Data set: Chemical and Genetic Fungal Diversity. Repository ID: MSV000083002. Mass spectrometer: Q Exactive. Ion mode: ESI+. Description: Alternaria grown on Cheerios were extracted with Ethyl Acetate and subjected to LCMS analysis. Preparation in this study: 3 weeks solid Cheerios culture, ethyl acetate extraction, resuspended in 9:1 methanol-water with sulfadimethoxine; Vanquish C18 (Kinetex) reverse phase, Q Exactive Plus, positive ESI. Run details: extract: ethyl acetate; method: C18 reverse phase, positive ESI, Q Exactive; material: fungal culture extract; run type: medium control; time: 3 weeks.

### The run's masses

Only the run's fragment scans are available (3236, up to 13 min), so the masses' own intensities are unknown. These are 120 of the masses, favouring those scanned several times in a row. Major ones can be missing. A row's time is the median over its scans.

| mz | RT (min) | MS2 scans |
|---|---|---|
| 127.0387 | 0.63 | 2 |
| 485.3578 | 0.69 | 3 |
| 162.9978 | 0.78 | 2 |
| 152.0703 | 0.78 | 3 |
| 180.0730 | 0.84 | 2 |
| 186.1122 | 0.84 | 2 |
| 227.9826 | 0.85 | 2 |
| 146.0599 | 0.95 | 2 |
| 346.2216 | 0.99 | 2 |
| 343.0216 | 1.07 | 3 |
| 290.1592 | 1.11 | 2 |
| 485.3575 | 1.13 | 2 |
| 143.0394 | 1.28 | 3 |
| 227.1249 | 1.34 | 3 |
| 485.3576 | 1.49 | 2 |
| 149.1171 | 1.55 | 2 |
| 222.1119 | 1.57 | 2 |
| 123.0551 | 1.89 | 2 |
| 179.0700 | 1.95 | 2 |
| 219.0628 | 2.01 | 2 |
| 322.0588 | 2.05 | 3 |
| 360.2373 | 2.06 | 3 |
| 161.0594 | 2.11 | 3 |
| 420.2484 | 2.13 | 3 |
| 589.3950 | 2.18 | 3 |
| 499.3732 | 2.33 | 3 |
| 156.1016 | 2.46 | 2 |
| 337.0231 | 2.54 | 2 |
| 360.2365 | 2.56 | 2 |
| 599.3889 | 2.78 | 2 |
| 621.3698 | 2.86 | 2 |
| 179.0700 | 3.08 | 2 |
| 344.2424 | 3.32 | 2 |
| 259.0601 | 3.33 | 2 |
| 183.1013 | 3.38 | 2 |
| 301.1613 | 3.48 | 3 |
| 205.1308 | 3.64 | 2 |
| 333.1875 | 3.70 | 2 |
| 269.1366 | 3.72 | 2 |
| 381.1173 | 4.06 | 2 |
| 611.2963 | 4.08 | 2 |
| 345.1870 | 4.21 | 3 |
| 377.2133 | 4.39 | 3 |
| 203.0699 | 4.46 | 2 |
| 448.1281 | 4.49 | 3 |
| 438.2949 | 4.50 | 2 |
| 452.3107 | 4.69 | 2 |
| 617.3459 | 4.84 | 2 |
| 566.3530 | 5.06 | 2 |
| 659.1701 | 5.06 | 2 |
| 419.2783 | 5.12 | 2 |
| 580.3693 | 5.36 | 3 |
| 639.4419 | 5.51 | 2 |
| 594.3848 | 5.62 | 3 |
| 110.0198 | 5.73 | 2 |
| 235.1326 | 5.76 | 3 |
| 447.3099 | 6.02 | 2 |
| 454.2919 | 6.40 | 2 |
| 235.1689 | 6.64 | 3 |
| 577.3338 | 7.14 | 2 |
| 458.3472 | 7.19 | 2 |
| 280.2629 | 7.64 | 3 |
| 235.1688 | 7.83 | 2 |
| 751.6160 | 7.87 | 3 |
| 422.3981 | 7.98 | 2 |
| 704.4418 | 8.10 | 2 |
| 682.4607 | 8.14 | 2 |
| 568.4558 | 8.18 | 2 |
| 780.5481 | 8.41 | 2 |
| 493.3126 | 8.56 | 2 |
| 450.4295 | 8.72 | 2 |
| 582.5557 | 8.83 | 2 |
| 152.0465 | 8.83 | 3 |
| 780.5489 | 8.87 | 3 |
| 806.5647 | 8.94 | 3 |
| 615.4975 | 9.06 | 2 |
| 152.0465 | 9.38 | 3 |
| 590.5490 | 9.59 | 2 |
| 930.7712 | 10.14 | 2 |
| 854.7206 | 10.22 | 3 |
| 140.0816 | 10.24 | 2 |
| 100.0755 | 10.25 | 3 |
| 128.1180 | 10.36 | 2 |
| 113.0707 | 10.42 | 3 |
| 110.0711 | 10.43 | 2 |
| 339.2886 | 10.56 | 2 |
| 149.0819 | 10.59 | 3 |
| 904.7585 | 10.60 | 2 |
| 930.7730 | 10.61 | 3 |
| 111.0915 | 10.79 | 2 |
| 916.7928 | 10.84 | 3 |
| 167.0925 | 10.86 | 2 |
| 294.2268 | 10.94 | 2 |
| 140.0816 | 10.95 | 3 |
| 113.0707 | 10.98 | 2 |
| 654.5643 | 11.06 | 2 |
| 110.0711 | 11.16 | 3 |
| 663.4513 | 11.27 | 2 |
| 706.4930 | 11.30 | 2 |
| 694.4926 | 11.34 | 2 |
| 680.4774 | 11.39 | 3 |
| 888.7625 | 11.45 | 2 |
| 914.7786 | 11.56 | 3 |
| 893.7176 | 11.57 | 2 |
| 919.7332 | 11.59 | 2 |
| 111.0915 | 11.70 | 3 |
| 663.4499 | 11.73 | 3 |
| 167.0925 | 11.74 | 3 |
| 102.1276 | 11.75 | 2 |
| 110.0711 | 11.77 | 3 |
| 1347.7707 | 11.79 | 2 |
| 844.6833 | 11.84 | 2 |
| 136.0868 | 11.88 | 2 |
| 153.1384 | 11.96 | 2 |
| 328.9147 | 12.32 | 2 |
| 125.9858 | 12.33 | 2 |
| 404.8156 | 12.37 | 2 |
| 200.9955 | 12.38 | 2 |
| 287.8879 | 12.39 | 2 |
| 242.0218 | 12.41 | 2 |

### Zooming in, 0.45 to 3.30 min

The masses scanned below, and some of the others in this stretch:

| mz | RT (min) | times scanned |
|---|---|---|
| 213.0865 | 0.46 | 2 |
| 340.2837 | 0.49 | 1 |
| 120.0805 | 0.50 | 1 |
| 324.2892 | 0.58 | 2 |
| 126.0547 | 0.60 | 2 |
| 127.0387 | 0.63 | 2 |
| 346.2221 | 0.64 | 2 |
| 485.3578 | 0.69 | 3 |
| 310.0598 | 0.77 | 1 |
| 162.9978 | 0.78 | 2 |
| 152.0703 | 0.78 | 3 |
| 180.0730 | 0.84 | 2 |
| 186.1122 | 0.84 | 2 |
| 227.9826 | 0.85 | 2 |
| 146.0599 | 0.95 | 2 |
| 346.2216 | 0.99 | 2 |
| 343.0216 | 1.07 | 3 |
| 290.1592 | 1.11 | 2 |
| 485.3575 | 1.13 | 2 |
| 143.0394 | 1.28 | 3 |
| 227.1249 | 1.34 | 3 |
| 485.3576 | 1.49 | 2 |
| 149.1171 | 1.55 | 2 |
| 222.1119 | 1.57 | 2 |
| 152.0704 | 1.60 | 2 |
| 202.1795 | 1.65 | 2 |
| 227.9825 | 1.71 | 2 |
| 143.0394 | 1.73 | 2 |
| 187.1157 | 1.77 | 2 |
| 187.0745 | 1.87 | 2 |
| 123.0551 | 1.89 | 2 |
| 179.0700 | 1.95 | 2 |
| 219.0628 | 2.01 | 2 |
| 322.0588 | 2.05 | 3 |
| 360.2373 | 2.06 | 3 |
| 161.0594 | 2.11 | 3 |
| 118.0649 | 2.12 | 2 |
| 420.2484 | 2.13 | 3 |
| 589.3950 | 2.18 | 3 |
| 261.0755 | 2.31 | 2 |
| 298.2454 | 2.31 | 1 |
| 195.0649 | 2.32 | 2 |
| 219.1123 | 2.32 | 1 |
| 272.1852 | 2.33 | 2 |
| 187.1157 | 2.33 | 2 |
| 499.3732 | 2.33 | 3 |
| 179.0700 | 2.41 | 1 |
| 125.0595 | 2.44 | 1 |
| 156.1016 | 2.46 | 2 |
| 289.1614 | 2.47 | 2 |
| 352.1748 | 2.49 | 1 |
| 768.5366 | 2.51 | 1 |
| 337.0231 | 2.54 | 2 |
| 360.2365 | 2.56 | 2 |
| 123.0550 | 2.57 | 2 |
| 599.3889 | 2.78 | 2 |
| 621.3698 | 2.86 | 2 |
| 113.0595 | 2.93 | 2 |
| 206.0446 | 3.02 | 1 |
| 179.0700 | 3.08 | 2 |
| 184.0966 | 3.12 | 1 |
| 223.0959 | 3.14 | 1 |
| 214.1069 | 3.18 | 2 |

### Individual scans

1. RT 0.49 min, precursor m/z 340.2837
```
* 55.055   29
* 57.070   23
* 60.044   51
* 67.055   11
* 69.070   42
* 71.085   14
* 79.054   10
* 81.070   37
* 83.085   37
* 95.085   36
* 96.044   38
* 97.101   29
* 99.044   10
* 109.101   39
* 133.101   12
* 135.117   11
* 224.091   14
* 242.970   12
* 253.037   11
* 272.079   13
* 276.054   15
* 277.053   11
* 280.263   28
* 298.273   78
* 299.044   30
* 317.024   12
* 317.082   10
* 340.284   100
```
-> Ion formula C20H38NO3+; adduct and structure open. Confidence 0.95.

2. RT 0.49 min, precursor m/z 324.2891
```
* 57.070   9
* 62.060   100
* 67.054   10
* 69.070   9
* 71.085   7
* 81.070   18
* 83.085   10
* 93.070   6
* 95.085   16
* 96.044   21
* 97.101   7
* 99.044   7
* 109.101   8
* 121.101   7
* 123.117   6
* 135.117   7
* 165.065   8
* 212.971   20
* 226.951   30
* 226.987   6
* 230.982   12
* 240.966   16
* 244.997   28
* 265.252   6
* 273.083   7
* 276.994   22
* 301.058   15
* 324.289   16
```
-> Assigned product ions: 96.044 C5H6NO+, 62.060 C2H8NO+. N-acylethanolamine; NAE 18:2; C20H37NO2; [M+H]+.

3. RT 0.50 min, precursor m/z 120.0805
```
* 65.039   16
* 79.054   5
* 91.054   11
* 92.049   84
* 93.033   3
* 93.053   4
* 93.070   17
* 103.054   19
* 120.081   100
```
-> Ion formula C8H10N+; adduct and structure open. Confidence 1.00.

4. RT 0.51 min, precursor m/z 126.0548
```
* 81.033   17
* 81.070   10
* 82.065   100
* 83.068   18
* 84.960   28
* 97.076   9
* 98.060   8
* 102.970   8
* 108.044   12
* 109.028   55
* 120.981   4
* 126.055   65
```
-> C6H8NO2+; most likely C6H7NO2 as [M+H]+. No structure assigned. Confidence 0.82.

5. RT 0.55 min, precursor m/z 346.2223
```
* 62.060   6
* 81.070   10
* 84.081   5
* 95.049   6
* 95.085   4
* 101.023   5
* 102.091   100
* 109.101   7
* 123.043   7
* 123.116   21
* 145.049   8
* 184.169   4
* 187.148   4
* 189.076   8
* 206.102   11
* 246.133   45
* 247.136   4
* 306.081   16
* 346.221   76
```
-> C17H32NO6+; most likely C17H31NO6 as [M+H]+. No structure assigned. Confidence 0.98.
Candidates for C17H31NO6 [M+H]+, with the chance of each: CC1(C)CC(O)CC(C)(C)N1CCOC(=O)CCC(=O)OCCO (in silico) 0.16 | COC(=O)CC(OCCN1C(C)(C)CC(O)CC1(C)C)C(=O)OC 0.03 | other 0.81

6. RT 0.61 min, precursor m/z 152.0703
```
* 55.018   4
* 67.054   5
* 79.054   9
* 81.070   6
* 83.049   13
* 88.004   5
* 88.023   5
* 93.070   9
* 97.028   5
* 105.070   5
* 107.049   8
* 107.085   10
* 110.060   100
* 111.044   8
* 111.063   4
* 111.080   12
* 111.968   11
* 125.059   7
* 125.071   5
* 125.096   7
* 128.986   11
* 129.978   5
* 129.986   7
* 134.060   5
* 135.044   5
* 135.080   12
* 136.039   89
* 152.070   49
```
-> Ion formula C8H10NO2+; adduct and structure open. Confidence 1.00.
Candidates for C8H9NO2 [M+H]+, with the chance of each: Acetaminophen, CC(=O)Nc1ccc(O)cc1 0.19 | 1-(4-amino-2-hydroxyphenyl)ethanone, CC(=O)c1ccc(N)cc1O 0.05 | 3-Acetamidophenol, CC(=O)Nc1cccc(O)c1 0.04 | other 0.72

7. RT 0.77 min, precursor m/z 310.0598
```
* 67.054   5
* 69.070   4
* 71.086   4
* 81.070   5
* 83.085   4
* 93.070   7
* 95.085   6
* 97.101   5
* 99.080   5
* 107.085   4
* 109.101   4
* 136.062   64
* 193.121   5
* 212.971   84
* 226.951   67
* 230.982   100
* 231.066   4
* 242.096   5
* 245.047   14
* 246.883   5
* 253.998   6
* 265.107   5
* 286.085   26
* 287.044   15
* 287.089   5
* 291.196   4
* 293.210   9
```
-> Reads as inorganic or metal-containing ion. Confidence 0.80.

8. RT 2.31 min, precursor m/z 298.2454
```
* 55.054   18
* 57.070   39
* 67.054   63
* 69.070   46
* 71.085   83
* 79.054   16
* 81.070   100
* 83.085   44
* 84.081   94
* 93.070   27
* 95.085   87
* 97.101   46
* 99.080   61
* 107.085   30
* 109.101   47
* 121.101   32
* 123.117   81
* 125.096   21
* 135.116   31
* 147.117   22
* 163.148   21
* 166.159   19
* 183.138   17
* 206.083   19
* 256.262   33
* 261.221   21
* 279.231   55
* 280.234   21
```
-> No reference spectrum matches. Formula: undetermined. By mass alone: 95.085 C7H11+, 84.081 C5H10N+, 81.070 C6H9+, 71.085 C5H11+, 67.054 C5H7+. Often a marker: 84.081 (lysine or pipecolate immonium); isomers are possible.

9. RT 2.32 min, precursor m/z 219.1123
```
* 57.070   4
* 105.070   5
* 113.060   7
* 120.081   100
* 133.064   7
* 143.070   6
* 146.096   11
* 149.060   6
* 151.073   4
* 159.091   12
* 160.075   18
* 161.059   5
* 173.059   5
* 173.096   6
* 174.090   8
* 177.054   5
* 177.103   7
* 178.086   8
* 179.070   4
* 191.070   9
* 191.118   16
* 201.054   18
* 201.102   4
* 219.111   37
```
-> Assigned product ions: 191.118 C11H15N2O+, 160.075 C10H10NO+, 120.081 C8H10N+. C12H15N2O2+; most likely C12H14N2O2 as [M+H]+. No structure assigned. Confidence 0.88.
Candidates for C12H14N2O2 [M+H]+, with the chance of each: Cyclo(L-Phe-Ala), CC1NC(=O)C(Cc2ccccc2)NC1=O 0.20 | other 0.80

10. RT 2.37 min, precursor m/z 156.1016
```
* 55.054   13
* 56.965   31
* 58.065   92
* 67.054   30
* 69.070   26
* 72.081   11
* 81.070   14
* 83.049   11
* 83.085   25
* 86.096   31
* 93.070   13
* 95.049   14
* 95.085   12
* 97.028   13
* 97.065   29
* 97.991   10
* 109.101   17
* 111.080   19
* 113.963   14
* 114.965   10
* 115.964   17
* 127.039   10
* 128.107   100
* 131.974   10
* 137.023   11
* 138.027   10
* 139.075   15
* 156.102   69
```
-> Fragment formulas: 97.065 C6H9O+, 67.054 C5H7+. Ion formula C8H14NO2+; adduct and structure open. Confidence 1.00.

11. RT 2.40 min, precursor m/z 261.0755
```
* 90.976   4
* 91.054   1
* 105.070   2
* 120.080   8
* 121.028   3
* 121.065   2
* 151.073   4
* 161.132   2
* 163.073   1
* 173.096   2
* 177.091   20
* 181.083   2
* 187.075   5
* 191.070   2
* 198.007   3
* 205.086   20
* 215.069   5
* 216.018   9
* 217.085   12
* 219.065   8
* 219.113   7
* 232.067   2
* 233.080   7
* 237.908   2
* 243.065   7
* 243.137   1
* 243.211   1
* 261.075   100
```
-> Assigned product ions: 217.085 C13H13O3+, 205.086 C12H13O3+, 177.091 C11H13O2+. Level 4: C14H12O5 | [M+H]+.

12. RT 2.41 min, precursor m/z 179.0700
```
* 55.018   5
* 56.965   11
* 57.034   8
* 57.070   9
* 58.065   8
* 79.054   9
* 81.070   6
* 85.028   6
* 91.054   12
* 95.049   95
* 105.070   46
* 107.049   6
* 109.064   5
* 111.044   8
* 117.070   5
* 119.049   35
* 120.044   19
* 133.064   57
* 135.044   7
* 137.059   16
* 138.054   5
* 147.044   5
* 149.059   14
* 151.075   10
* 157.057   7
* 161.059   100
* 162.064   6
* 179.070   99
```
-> Fragment formulas: 161.059 C10H9O2+, 133.064 C9H9O+, 95.049 C6H7O+. C10H11O3+; most likely C10H10O3 as [M+H]+. No structure assigned. Confidence 0.87.

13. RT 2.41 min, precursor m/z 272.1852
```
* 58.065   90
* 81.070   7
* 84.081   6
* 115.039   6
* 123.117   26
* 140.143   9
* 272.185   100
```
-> Fragments: 140.143 C9H18N+, 123.117 C9H15+, 115.039 C5H7O3+, 84.081 C5H10N+, 81.070 C6H9+, 58.065 C3H8N+. C14H26NO4+; most likely C14H25NO4 as [M+H]+. No structure assigned. Confidence 0.98. Class: Fatty Acyls.
Candidates for C14H25NO4 [M+H]+, with the chance of each: COC(=O)CCC(=O)OC1CC(C)(C)NC(C)(C)C1 0.25 | CC1(C)CC(OC(=O)CCCC(=O)O)CC(C)(C)N1 0.23 | CC(CC(=O)OC1CC(C)(C)NC(C)(C)C1)C(=O)O 0.04 | other 0.48

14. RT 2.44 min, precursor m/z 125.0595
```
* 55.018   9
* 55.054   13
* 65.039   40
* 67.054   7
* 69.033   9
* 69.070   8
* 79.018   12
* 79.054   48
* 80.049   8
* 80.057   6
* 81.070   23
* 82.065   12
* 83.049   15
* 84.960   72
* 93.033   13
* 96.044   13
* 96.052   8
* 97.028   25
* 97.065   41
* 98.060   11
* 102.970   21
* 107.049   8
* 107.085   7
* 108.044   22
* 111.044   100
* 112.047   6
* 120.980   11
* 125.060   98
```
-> Fragments: 111.044 C6H7O2+, 79.054 C6H7+. Ion formula C7H9O2+; adduct and structure open. Confidence 1.00.

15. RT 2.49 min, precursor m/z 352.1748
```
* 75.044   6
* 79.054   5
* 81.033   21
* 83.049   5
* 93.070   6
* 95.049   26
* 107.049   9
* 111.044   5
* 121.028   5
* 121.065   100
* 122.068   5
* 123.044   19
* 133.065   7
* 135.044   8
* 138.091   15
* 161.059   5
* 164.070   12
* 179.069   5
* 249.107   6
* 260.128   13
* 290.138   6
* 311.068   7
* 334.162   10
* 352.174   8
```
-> Fragments: 260.128 C15H18NO3+, 138.091 C8H12NO+, 123.044 C7H7O2+, 121.065 C8H9O+, 95.049 C6H7O+, 81.033 C5H5O+. C18H26NO6+; most likely C18H25NO6 as [M+H]+. No structure assigned. Confidence 0.92. Class: Phenols.
Candidates for C18H25NO6 [M+H]+, with the chance of each: CC(O)C(O)C(O)C(O)C=CC=CC(=O)NCCc1ccc(O)cc1 (in silico) 0.21 | other 0.79

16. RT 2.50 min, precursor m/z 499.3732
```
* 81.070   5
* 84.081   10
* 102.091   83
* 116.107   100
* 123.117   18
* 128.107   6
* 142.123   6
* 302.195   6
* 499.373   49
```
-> Fragments: 123.117 C9H15+, 116.107 C6H14NO+, 102.091 C5H12NO+. C27H51N2O6+; most likely C27H50N2O6 as [M+H]+. No structure assigned. Confidence 0.97.

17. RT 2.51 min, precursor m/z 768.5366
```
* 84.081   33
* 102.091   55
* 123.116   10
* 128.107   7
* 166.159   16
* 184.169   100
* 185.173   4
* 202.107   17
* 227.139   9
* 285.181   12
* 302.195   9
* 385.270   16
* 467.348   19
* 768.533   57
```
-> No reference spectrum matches. Formula: undetermined. By mass alone: 166.159 C11H20N+, 128.107 C7H14NO+, 123.116 C9H15+, 102.091 C5H12NO+, 84.081 C5H10N+. Often a marker: 84.081 (lysine or pipecolate immonium); isomers are possible.

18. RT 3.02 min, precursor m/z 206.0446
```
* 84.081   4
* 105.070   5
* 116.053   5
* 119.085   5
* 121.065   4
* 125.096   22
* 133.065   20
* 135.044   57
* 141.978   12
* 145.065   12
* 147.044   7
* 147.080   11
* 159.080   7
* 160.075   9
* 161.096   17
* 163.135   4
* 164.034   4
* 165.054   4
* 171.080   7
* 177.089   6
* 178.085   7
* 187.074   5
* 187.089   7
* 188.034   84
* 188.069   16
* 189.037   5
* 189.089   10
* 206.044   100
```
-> Best ion formula, uncertain: C10H8NO4+. May be an in-source fragment. Confidence 0.64.

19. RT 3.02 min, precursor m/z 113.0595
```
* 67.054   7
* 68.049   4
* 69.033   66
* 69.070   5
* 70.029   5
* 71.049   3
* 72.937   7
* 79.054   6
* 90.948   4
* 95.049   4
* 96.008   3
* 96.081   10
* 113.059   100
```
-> Peaks explained: 69.033 C4H5O+, 67.054 C5H7+. Ion formula C6H9O2+; adduct and structure open. Confidence 1.00.
Candidates for C6H10O3 [M+H-H2O]+, with the chance of each: (Hydroxyethyl)methacrylate, C=C(C)C(=O)OCCO 0.14 | other 0.86

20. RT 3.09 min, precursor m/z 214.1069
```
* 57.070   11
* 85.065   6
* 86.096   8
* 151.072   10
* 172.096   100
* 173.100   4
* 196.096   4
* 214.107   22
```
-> Peaks explained: 172.096 C8H14NO3+, 86.096 C5H12N+, 85.065 C5H9O+, 57.070 C4H9+. Ion formula C10H16NO4+; adduct and structure open. Confidence 1.00.

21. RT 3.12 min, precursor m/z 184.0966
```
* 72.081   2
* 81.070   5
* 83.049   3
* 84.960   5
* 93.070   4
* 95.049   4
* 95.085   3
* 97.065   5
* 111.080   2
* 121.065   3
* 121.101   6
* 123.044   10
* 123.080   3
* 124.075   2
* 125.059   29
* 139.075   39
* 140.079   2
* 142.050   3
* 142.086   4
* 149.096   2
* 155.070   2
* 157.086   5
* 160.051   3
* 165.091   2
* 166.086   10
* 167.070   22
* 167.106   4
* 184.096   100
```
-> Assigned product ions: 139.075 C8H11O2+, 125.059 C7H9O2+. Ion formula C9H14NO3+; adduct and structure open. Confidence 1.00.

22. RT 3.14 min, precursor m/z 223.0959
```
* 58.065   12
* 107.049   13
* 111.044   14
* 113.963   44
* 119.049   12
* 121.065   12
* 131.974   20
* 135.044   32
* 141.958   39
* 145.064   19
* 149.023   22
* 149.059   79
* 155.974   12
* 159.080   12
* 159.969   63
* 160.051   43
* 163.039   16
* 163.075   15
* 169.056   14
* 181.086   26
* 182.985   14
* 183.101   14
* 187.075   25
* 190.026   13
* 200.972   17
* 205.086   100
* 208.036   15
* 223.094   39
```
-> Assigned product ions: 205.086 C12H13O3+, 149.059 C9H9O2+. C12H15O4+; most likely C12H14O4 as [M+H]+. No structure assigned. Confidence 0.94.

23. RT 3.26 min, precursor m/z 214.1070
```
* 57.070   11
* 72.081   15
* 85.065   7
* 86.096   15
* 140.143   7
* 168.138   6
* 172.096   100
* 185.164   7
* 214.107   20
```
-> Assigned product ions: 172.096 C8H14NO3+, 86.096 C5H12N+, 85.065 C5H9O+, 72.081 C4H10N+, 57.070 C4H9+. Ion formula C10H16NO4+; adduct and structure open. May be an in-source fragment. Confidence 1.00.

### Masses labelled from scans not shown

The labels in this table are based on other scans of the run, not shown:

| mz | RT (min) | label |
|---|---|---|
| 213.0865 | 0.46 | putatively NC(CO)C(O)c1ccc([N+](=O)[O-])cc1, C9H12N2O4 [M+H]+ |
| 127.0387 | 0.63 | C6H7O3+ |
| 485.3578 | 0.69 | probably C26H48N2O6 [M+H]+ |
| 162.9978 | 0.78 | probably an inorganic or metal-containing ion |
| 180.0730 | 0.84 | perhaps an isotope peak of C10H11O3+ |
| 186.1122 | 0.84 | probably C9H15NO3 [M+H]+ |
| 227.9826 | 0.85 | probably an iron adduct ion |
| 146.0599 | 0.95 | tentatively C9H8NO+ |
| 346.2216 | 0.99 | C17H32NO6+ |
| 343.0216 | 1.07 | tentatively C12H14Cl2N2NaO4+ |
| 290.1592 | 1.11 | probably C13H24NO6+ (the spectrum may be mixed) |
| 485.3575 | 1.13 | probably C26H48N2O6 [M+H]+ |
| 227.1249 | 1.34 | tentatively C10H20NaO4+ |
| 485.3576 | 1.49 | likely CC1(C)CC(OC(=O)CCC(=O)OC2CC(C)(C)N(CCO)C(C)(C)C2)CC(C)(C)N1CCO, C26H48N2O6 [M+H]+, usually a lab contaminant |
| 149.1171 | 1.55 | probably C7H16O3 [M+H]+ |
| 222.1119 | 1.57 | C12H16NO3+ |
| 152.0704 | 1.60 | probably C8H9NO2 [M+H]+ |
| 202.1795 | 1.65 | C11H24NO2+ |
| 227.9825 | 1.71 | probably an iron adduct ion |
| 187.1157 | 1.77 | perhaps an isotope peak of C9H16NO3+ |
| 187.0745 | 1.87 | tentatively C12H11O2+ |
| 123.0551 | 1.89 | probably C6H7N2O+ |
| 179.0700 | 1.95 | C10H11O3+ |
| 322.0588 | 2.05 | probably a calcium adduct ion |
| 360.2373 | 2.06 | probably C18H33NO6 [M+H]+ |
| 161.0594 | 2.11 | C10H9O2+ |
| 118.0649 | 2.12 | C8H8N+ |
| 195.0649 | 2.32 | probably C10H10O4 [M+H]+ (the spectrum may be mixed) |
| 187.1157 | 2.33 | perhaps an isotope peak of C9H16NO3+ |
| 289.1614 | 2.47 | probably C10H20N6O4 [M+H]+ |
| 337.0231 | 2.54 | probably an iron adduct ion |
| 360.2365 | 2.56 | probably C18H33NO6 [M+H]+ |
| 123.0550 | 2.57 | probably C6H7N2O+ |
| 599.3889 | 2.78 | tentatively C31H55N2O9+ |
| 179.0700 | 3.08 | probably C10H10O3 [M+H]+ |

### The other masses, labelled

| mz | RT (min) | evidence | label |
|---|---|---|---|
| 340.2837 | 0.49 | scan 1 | C20H38NO3+ |
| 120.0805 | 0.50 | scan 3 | C8H10N+ |
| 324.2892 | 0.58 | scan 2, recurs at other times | NAE 18:2, C20H37NO2 [M+H]+ (perhaps background, or a peak's tail) |
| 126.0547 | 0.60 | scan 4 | probably C6H7NO2 [M+H]+ |
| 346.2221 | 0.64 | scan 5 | probably C17H31NO6 [M+H]+ |
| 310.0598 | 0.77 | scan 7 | probably an inorganic or metal-containing ion |
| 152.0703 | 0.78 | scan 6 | C8H10NO2+ |
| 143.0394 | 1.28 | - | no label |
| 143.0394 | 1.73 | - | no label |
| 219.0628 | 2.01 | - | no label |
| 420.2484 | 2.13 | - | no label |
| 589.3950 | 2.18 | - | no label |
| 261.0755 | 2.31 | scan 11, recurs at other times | probably C14H12O5 [M+H]+ (perhaps background, or a peak's tail) |
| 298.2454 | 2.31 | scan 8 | no label |
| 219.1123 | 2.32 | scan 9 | probably C12H14N2O2 [M+H]+ |
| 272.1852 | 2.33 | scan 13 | probably C14H25NO4 [M+H]+ |
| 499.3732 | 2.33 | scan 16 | probably C27H50N2O6 [M+H]+ |
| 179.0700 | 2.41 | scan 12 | probably C10H10O3 [M+H]+ |
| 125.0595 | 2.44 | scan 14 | C7H9O2+ |
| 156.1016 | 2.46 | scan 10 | C8H14NO2+ |
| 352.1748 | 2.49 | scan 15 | probably C18H25NO6 [M+H]+ |
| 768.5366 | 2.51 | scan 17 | no label |
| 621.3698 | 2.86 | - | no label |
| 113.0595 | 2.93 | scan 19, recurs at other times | C6H9O2+ (perhaps background, or a peak's tail) |
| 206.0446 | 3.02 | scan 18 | tentatively C10H8NO4+ |
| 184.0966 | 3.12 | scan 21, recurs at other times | C9H14NO3+ (perhaps background, or a peak's tail) |
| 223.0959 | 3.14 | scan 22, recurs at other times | probably C12H14O4 [M+H]+ (perhaps background, or a peak's tail) |
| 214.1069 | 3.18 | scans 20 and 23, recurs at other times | C10H16NO4+ (perhaps background, or a peak's tail) |